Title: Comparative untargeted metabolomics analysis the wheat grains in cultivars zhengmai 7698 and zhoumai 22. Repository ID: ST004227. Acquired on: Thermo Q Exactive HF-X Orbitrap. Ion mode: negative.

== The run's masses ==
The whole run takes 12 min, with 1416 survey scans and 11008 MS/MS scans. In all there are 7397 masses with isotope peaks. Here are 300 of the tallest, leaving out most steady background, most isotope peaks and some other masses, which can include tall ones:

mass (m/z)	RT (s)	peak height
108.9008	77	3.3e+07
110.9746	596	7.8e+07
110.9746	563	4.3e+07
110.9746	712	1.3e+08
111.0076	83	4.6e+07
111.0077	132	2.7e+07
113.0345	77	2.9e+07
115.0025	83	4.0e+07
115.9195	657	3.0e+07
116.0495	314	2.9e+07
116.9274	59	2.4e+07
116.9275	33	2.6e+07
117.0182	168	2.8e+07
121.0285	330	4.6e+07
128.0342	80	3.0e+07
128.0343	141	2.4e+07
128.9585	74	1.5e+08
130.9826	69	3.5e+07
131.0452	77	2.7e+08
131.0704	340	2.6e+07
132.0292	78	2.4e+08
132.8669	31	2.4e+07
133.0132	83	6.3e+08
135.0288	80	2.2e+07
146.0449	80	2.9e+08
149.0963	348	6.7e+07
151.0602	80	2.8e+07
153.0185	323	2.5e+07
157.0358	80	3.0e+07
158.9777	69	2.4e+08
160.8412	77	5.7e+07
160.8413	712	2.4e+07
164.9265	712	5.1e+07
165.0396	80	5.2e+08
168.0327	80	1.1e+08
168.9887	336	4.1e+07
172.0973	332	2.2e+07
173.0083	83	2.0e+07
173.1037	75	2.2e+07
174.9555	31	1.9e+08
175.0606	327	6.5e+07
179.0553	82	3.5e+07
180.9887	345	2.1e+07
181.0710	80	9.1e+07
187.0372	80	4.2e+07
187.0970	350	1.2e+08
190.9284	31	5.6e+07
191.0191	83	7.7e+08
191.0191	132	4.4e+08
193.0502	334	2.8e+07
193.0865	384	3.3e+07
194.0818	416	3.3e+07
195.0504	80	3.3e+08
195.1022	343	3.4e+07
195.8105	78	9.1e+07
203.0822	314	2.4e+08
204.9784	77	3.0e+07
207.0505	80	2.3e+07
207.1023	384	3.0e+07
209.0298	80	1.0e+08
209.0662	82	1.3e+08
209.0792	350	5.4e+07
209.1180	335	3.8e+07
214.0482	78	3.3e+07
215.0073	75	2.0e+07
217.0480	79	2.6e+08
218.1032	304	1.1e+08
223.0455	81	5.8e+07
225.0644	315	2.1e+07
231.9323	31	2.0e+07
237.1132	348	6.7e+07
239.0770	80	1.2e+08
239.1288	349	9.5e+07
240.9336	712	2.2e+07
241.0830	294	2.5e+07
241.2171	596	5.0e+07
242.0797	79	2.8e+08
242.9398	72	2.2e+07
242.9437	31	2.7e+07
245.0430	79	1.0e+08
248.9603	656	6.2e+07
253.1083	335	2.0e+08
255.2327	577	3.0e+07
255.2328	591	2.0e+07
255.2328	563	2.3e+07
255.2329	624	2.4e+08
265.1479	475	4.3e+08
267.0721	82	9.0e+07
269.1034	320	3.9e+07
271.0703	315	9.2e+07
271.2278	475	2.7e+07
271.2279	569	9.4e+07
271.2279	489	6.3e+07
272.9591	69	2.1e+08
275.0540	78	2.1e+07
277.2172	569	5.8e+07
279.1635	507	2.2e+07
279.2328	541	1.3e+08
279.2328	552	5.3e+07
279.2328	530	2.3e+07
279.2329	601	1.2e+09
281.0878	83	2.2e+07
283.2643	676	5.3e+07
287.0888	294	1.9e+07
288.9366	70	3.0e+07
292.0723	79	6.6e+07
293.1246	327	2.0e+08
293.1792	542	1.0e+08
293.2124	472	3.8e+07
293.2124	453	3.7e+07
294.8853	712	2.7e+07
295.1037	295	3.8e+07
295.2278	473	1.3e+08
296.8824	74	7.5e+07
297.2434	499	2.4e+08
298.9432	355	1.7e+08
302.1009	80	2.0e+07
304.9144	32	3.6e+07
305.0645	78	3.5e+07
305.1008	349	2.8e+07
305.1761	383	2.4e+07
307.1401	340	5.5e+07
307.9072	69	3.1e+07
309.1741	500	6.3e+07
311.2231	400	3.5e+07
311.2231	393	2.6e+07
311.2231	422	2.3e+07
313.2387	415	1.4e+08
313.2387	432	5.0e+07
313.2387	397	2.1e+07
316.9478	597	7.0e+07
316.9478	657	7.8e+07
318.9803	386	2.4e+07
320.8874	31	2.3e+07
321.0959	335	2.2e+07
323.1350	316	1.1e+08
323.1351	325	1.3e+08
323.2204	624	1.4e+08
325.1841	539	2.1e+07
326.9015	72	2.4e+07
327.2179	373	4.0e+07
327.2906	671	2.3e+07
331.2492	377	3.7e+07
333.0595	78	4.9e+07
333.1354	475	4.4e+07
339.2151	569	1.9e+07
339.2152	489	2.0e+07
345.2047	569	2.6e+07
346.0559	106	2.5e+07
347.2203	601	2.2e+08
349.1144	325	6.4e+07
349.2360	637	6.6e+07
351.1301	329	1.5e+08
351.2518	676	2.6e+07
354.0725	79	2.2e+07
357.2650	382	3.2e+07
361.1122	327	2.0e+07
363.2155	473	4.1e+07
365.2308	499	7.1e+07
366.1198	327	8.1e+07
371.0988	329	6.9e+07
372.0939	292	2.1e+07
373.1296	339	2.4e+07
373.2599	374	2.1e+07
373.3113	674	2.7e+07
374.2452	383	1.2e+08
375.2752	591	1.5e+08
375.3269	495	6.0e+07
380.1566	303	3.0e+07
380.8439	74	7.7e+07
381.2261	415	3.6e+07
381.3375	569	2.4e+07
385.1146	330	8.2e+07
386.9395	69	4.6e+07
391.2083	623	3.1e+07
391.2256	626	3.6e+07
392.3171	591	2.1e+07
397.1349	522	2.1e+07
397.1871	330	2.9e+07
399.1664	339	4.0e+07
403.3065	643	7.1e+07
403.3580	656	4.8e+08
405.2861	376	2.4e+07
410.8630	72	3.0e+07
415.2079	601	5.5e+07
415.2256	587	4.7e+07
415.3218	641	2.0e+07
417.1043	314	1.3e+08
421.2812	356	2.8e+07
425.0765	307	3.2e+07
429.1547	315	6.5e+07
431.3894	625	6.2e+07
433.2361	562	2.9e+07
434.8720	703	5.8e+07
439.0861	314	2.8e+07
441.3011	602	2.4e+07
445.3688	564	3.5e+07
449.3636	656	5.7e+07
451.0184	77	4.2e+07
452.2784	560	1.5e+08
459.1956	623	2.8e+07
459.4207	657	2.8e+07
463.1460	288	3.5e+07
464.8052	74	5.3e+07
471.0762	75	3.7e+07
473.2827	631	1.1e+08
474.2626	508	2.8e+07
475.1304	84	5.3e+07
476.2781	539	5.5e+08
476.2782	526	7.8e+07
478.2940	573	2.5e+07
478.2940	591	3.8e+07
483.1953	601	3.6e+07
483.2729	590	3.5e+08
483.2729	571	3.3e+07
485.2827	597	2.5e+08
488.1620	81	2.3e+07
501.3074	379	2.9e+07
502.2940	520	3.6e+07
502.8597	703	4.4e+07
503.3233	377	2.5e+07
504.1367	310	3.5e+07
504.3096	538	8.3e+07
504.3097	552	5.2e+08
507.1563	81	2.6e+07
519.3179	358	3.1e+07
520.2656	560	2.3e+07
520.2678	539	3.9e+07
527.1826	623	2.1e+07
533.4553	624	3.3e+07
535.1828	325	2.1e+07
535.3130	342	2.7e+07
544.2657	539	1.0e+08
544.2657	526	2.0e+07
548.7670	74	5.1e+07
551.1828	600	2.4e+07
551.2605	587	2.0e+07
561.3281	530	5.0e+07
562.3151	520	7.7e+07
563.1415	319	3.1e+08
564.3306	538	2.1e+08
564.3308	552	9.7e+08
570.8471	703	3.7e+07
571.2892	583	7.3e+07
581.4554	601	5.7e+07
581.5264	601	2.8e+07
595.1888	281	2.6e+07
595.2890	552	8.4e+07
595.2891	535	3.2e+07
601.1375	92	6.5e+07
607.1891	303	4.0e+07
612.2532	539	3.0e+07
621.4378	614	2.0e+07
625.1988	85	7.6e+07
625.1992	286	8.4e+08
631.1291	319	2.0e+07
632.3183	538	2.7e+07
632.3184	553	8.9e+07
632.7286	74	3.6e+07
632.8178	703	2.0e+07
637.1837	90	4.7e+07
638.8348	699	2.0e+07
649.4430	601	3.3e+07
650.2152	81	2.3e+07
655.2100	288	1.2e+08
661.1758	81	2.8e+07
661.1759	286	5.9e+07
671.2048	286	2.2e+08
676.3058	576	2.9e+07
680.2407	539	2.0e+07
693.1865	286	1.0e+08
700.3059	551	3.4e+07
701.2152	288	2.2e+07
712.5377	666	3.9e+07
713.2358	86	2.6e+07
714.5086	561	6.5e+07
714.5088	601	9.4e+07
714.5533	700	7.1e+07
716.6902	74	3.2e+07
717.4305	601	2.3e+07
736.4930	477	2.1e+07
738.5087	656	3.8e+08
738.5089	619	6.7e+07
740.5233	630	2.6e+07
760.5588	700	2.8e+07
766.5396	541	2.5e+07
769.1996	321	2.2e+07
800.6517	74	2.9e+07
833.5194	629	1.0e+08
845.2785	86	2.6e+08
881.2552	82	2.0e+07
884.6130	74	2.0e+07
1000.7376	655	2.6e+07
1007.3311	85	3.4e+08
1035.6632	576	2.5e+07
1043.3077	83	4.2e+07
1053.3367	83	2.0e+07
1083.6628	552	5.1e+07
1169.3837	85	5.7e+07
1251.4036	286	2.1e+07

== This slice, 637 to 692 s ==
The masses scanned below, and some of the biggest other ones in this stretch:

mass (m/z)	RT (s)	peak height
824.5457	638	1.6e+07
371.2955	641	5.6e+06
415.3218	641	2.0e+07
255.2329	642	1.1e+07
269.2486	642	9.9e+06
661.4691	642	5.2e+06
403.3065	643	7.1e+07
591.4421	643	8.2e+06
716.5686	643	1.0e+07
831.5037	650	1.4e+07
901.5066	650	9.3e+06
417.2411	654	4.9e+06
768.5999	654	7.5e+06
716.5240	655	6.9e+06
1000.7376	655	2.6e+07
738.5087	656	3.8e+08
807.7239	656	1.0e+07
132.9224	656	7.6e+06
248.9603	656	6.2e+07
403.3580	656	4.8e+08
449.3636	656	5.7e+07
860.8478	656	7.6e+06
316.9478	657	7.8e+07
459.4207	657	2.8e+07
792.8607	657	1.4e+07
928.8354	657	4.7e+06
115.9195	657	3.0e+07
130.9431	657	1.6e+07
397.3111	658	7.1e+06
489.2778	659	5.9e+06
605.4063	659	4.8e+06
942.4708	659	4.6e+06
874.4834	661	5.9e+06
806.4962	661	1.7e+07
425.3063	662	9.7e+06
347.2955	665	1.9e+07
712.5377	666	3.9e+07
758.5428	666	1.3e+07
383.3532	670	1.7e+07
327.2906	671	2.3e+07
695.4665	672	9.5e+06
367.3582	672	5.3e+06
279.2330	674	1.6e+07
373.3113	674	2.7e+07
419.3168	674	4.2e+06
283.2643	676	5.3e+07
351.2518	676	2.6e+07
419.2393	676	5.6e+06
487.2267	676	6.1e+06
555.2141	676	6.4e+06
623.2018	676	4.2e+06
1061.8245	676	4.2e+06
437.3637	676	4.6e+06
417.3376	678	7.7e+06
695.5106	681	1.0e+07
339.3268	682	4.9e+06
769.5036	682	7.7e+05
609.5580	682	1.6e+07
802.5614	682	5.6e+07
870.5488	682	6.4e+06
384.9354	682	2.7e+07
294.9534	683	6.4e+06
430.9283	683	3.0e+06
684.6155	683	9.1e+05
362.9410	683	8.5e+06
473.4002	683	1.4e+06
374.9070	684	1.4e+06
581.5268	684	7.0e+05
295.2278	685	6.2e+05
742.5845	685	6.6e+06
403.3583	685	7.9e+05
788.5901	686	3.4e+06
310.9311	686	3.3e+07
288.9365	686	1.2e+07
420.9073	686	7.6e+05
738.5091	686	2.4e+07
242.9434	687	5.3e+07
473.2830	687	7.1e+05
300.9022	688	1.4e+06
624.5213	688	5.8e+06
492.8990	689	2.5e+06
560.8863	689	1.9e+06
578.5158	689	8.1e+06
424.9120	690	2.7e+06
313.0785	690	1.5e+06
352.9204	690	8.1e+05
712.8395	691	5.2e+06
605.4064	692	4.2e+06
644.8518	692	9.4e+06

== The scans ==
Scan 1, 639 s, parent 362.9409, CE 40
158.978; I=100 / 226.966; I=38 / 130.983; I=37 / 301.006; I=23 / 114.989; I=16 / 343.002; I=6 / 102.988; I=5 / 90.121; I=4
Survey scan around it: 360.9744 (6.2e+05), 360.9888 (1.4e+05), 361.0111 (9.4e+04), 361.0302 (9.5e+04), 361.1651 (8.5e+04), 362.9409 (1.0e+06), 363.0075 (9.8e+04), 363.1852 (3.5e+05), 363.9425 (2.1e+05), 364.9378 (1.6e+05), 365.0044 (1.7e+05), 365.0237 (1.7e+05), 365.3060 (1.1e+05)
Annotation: Reads as inorganic or metal-containing ion. Confidence 0.80.

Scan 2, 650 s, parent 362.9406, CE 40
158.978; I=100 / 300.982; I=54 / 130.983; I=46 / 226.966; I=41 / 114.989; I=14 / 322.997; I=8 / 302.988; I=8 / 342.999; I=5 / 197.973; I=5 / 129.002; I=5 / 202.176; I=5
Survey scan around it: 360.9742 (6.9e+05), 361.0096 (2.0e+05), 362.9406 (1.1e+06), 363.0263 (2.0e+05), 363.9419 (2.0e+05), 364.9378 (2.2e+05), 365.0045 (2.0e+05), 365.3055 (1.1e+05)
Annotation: Reads as inorganic or metal-containing ion. Confidence 0.80.

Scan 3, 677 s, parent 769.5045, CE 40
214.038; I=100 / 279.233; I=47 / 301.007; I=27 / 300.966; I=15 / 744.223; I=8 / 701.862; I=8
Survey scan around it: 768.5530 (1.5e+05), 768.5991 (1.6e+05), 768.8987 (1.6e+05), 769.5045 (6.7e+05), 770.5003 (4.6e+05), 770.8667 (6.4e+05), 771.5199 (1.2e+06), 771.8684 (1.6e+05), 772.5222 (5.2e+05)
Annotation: Tentative composition C42H74O10P-. Confidence 0.57.
Fragment ions:
214.038 C9H11O4P-•

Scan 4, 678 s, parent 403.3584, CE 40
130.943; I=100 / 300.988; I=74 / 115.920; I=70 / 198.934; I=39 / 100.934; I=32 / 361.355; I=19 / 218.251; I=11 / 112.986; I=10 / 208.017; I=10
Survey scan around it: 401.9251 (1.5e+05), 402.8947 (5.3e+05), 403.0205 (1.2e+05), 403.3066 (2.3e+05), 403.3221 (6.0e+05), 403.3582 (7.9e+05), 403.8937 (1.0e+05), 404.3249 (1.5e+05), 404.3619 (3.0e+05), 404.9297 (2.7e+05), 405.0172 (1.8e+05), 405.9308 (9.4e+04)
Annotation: Tentative composition C27H47O2-. The spectrum may be mixed.

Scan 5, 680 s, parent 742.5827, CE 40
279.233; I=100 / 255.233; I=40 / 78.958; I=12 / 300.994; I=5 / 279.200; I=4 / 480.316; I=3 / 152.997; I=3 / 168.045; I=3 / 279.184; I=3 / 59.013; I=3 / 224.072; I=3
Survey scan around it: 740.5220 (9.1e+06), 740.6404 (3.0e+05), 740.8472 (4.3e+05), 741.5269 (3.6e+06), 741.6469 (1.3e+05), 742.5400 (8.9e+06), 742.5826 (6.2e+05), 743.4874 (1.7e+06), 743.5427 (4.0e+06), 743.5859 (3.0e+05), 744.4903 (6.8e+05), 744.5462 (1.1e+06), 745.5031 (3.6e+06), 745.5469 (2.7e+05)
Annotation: Tentative composition C42H80NO9-. The spectrum may be mixed.

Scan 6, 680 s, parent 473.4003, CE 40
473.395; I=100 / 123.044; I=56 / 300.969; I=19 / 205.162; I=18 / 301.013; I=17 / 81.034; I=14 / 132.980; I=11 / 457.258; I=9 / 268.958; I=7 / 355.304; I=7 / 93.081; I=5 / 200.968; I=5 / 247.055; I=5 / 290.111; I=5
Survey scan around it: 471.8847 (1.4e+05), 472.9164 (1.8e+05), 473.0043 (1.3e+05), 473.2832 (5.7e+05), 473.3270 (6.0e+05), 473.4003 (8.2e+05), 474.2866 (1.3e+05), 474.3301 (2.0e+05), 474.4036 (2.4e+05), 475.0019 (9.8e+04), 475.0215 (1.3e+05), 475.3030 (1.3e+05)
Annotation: [M-H]- of C31H54O3; a weak lead is 2'-oxo-5-pentacosylresorcinol, CCCCCCCCCCCCCCCCCCCCCCCC(=O)Cc1cc(O)cc(O)c1 or something close to it. The spectrum may be mixed.

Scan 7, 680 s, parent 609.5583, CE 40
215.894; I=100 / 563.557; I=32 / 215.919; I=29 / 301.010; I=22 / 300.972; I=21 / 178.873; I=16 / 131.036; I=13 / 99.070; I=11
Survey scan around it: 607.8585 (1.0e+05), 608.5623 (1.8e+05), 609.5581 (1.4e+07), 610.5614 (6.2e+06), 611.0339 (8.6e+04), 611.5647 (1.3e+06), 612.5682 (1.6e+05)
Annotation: Tentative composition C37H73N2O4-. Much of the strong signal is not assigned to this ion.

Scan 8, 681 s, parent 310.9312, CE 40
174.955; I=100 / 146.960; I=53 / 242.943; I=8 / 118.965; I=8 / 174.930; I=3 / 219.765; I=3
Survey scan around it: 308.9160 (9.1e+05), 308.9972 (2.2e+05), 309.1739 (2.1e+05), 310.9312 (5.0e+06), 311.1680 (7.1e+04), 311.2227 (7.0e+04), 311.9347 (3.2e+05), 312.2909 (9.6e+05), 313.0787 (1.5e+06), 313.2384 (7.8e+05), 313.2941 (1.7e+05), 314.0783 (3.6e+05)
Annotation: Reads as inorganic or metal-containing ion. Confidence 0.80.

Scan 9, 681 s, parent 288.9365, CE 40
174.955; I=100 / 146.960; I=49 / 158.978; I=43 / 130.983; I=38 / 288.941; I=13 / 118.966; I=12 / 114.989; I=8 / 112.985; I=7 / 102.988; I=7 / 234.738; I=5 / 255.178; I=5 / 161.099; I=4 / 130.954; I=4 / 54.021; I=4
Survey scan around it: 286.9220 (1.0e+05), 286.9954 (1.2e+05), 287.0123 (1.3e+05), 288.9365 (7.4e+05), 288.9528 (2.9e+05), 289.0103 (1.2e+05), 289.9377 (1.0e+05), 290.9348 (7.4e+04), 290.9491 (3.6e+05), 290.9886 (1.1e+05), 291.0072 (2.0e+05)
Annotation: Reads as inorganic or metal-containing ion. Confidence 0.80.

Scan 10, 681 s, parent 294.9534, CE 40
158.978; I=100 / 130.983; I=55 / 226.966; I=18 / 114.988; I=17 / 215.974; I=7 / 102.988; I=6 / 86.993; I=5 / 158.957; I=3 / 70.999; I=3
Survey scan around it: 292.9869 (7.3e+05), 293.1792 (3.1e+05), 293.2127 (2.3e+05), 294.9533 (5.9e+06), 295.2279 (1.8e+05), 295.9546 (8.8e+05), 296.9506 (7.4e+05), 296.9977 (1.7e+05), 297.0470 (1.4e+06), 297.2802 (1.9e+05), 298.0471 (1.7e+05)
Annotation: Reads as inorganic or metal-containing ion. Confidence 0.80.

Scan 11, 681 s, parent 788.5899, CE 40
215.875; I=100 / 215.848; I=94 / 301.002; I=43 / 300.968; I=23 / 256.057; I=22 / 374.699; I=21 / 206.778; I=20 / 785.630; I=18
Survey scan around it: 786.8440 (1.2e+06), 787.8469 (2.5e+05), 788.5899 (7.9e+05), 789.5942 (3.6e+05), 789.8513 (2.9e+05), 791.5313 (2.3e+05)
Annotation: Tentative composition C43H82NO11-. Much of the strong signal is not assigned to this ion.

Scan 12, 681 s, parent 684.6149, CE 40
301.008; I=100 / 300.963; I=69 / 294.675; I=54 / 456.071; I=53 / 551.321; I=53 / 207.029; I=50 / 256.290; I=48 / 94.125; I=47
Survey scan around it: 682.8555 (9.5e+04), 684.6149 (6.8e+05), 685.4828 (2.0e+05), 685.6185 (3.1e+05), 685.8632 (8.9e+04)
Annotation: Tentative composition C41H82NO6-. This ion alone may not settle the call. Much of the strong signal is not assigned to this ion.

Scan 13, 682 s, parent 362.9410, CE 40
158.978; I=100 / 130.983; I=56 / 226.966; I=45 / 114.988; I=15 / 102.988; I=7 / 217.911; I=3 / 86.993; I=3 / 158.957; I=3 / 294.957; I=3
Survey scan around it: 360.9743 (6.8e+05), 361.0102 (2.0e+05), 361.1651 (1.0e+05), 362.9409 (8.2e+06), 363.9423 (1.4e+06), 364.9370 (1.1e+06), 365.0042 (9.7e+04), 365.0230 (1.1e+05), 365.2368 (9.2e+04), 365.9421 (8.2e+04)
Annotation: Reads as inorganic or metal-containing ion. Confidence 0.80.

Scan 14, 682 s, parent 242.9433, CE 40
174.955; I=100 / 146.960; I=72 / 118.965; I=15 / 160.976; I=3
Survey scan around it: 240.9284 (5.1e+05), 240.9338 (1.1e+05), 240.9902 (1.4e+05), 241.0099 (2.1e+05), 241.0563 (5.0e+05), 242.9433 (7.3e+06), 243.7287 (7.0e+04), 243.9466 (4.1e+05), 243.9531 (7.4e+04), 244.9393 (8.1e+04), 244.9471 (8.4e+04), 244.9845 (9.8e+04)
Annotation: Reads as inorganic or metal-containing ion. A better scan would help confirm this. Confidence 0.78.

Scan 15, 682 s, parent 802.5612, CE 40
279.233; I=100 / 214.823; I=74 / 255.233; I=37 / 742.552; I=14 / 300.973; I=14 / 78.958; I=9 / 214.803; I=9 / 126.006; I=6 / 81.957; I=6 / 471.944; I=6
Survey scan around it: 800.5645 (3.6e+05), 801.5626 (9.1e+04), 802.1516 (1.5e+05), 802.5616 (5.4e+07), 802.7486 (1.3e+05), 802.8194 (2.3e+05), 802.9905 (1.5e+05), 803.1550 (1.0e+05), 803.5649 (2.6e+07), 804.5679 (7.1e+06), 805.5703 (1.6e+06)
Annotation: The ion is C43H81NO10P-.

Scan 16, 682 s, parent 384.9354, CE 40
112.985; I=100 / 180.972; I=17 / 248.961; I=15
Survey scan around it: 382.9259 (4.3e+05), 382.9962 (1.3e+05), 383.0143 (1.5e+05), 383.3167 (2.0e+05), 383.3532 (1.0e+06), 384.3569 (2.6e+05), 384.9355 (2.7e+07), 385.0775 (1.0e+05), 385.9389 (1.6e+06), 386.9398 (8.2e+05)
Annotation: Reads as salt cluster ion (C6O6F9Na2-). Confidence 0.96.

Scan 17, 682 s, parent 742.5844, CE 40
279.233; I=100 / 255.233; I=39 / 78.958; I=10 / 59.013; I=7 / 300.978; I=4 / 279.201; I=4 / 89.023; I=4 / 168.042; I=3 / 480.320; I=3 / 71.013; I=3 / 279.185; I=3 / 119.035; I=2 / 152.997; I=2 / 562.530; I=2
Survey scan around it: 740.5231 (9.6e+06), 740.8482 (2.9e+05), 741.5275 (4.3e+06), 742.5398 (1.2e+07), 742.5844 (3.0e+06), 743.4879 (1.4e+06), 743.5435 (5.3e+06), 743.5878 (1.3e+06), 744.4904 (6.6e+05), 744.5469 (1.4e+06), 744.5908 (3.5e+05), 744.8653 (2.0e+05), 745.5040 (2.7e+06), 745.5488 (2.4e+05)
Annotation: Tentative composition C42H80NO9-. The spectrum may be mixed.

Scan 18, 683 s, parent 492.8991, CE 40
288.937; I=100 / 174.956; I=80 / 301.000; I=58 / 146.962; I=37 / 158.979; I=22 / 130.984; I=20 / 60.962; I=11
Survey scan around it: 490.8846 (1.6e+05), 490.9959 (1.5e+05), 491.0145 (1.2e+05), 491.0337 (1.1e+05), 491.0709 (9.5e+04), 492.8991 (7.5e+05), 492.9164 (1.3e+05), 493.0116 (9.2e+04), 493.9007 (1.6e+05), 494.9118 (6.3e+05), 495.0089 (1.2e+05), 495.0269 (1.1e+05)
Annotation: Reads as inorganic or metal-containing ion. Confidence 0.80.

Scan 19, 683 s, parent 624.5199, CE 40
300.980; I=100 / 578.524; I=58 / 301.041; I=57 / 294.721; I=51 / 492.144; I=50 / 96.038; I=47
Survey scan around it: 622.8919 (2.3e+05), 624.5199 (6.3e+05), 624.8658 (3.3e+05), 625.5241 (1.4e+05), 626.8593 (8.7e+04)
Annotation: The ion is C37H70NO6-. A better scan would help confirm this. Much of the strong signal is not assigned to this ion.

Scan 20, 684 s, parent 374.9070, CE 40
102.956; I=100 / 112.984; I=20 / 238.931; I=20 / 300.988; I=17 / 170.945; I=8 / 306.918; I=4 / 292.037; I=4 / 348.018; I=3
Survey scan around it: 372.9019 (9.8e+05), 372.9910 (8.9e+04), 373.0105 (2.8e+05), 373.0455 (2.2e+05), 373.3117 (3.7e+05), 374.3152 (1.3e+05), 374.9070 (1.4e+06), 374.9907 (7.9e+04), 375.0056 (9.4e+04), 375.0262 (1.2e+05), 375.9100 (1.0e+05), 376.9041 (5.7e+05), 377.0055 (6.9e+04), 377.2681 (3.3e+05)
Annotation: Reads as salt cluster ion (C5H5O10ClNa5-). A better scan would help confirm this. Confidence 0.95.

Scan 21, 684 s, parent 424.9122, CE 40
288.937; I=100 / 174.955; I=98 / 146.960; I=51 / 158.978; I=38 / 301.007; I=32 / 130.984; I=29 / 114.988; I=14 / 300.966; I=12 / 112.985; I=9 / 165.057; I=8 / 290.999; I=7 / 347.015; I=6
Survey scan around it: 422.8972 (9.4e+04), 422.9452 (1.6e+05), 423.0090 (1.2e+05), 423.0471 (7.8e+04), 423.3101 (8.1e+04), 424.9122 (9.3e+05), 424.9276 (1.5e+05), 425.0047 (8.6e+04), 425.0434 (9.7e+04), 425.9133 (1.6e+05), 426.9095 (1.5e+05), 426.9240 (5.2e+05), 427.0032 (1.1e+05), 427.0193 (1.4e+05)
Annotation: Reads as inorganic or metal-containing ion. Confidence 0.80.

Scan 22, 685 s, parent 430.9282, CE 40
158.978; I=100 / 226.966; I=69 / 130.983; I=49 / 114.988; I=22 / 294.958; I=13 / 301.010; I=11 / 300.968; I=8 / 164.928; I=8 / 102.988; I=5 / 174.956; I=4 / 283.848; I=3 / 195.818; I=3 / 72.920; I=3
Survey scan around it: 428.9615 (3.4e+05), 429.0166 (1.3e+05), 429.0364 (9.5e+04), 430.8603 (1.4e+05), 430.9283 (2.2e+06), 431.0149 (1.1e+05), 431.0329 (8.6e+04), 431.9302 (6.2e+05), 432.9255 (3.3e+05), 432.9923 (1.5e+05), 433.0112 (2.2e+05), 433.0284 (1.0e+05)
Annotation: Reads as inorganic or metal-containing ion. Confidence 0.80.

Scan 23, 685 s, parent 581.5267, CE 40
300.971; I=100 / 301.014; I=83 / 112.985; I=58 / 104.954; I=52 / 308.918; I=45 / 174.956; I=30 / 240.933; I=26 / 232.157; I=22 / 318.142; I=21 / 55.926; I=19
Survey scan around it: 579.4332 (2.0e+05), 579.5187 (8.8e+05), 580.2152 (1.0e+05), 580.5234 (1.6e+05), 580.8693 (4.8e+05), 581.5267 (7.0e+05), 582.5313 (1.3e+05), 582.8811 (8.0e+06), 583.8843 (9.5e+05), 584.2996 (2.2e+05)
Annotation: Reads as inorganic or metal-containing ion. Confidence 0.80.

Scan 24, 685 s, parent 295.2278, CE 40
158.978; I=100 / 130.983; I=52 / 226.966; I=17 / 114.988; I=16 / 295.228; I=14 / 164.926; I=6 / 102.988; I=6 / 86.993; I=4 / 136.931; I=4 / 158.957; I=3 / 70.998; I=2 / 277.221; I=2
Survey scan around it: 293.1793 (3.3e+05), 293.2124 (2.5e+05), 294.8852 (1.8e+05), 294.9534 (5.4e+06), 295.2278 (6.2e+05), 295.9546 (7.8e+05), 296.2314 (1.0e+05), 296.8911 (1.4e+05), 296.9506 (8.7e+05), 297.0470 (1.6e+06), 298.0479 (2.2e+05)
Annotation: Tentative composition C18H31O3-. Much of the strong signal is not assigned to this ion. The spectrum may be mixed.

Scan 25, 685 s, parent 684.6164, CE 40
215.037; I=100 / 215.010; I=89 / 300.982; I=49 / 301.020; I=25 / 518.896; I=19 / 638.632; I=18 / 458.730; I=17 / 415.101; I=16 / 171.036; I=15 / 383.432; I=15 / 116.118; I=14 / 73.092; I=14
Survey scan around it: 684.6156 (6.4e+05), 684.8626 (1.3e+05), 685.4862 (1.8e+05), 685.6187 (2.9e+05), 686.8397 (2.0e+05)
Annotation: Tentative composition C41H82NO6-. This ion alone may not settle the call. Much of the strong signal is not assigned to this ion.

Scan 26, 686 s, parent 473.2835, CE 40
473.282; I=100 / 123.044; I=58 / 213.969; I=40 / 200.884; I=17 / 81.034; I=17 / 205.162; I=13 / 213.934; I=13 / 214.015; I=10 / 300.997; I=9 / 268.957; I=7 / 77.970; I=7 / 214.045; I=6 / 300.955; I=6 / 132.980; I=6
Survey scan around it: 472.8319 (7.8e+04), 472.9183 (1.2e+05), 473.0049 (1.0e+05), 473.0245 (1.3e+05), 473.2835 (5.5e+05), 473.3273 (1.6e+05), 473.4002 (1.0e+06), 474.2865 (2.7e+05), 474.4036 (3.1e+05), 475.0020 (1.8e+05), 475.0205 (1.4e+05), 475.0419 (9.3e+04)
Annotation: Not annotated. The spectrum may be mixed.

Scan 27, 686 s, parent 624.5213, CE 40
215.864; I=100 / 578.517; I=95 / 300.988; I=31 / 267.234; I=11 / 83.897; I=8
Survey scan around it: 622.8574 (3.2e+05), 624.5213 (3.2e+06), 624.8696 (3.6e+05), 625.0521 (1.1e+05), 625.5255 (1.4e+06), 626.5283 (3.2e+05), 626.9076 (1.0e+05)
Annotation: Tentative composition C37H70NO6-. Much of the strong signal is not assigned to this ion.

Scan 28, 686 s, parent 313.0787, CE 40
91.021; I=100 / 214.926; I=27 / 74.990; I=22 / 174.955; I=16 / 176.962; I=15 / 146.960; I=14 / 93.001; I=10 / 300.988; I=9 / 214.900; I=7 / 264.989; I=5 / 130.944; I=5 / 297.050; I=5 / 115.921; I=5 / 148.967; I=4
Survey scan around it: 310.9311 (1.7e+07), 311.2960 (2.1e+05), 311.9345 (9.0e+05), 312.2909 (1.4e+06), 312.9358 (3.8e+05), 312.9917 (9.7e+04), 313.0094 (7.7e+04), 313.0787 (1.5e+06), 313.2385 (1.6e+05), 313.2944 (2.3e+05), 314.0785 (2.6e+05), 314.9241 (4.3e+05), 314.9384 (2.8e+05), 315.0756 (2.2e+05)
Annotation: Tentative formulas, best first: C11H21O6S2- 0.11.

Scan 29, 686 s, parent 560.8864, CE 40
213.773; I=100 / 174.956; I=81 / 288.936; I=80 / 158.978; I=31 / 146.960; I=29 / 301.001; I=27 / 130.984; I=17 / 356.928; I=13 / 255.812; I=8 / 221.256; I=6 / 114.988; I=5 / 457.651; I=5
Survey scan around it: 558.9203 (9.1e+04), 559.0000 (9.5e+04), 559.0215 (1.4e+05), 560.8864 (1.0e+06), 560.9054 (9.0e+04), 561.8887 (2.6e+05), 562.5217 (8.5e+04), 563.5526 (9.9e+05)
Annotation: Reads as inorganic or metal-containing ion. Confidence 0.80.

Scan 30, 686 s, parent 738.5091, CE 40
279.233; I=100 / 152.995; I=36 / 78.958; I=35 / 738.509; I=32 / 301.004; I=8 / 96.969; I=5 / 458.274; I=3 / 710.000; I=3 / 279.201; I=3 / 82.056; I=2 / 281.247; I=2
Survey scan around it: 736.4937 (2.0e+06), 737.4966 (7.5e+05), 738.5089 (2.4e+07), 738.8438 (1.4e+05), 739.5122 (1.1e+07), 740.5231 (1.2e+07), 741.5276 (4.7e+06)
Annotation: The ion is C41H73NO8P-.

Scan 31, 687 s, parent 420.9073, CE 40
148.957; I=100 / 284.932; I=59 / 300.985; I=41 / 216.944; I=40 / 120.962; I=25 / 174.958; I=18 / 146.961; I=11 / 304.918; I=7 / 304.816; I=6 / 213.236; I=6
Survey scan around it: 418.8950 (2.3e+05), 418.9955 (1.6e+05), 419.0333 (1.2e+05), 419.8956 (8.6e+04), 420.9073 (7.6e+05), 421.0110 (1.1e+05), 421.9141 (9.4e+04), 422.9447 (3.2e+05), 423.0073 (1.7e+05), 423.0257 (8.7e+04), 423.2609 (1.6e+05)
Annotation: Reads as inorganic or metal-containing ion. Confidence 0.80.

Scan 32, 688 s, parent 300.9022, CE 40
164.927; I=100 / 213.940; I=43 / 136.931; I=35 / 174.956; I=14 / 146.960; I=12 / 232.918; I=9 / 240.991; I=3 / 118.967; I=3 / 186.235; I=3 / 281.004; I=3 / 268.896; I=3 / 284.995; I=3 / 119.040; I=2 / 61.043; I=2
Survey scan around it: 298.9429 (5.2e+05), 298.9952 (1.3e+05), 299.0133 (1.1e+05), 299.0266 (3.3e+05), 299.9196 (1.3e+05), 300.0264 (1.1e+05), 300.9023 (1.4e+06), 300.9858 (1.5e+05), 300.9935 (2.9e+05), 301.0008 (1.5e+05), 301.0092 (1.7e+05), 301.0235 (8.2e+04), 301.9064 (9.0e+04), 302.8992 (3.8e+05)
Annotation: Reads as inorganic or metal-containing ion. Confidence 0.80.

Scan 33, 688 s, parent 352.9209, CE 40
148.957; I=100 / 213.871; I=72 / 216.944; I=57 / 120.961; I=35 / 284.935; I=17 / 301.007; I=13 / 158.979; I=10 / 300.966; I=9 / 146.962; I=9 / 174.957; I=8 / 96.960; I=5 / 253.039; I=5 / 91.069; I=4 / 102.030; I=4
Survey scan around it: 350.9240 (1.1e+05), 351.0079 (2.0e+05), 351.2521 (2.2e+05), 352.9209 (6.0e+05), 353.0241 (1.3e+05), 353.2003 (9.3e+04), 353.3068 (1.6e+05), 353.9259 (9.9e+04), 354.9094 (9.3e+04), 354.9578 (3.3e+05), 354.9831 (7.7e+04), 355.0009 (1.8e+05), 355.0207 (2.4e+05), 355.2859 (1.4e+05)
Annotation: Reads as inorganic or metal-containing ion. Confidence 0.80.

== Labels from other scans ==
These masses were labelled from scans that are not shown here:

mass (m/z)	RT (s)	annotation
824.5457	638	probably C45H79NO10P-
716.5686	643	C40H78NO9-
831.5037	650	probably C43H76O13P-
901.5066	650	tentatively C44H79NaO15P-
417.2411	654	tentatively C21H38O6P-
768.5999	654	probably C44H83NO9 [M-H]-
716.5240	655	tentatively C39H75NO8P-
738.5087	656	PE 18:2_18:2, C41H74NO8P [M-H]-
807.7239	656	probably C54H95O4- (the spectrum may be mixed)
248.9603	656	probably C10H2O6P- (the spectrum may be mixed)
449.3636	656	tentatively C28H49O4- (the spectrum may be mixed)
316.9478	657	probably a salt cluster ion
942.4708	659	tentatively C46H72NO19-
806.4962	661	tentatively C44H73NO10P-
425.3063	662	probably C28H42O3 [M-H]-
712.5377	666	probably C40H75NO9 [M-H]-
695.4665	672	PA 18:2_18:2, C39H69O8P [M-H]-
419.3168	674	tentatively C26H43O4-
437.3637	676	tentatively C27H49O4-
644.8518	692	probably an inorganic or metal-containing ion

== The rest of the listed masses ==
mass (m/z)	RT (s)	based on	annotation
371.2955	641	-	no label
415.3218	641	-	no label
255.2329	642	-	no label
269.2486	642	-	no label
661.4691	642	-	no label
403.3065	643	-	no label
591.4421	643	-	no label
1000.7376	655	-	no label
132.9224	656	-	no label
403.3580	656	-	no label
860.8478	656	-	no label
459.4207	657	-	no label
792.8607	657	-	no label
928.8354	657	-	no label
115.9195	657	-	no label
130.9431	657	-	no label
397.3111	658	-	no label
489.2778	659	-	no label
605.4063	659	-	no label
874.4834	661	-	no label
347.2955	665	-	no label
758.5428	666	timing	probably [M+HCOO]- of the molecule that gives 712.5377 (C40H75NO9)
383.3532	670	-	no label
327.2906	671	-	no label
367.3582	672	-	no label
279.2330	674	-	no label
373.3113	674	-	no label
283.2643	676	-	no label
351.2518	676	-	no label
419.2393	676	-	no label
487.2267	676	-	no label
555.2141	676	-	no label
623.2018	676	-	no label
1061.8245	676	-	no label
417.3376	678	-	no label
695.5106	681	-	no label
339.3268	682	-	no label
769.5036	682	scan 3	tentatively C42H74O10P-
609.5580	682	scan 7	tentatively C37H73N2O4- (the spectrum may be mixed)
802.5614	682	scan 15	probably C43H81NO10P-
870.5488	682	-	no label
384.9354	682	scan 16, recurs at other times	probably a salt cluster ion (perhaps background, or a peak's tail)
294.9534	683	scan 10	probably an inorganic or metal-containing ion
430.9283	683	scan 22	probably an inorganic or metal-containing ion
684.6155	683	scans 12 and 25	tentatively C41H82NO6- (the spectrum may be mixed)
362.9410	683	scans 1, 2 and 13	probably an inorganic or metal-containing ion
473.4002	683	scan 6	tentatively 2'-oxo-5-pentacosylresorcinol or an isomer, C31H54O3 [M-H]- (the spectrum may be mixed)
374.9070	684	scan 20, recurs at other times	probably a salt cluster ion (perhaps background, or a peak's tail)
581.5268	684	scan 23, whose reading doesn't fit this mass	no label
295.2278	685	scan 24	tentatively C18H31O3- (the spectrum may be mixed)
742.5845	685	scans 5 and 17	tentatively C42H80NO9- (the spectrum may be mixed)
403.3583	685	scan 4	tentatively C27H47O2- (the spectrum may be mixed)
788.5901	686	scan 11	tentatively C43H82NO11- (the spectrum may be mixed)
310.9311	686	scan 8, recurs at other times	probably an inorganic or metal-containing ion (perhaps background, or a peak's tail)
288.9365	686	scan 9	probably an inorganic or metal-containing ion
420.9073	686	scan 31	probably an inorganic or metal-containing ion
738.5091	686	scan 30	probably C41H73NO8P-
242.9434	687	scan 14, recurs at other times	probably an inorganic or metal-containing ion (perhaps background, or a peak's tail)
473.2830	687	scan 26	no label
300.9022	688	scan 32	probably an inorganic or metal-containing ion
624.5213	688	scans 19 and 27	probably C37H70NO6- (the spectrum may be mixed)
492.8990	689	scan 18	probably an inorganic or metal-containing ion
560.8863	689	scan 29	probably an inorganic or metal-containing ion
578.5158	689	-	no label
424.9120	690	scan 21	probably an inorganic or metal-containing ion
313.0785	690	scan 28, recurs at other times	no label (perhaps background, or a peak's tail)
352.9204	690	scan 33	probably an inorganic or metal-containing ion
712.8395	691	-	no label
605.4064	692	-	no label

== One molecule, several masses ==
- At 666 s, 2 masses probably come from one molecule, C40H75NO9: 712.5377 [M-H]- and 758.5428 [M+HCOO]-.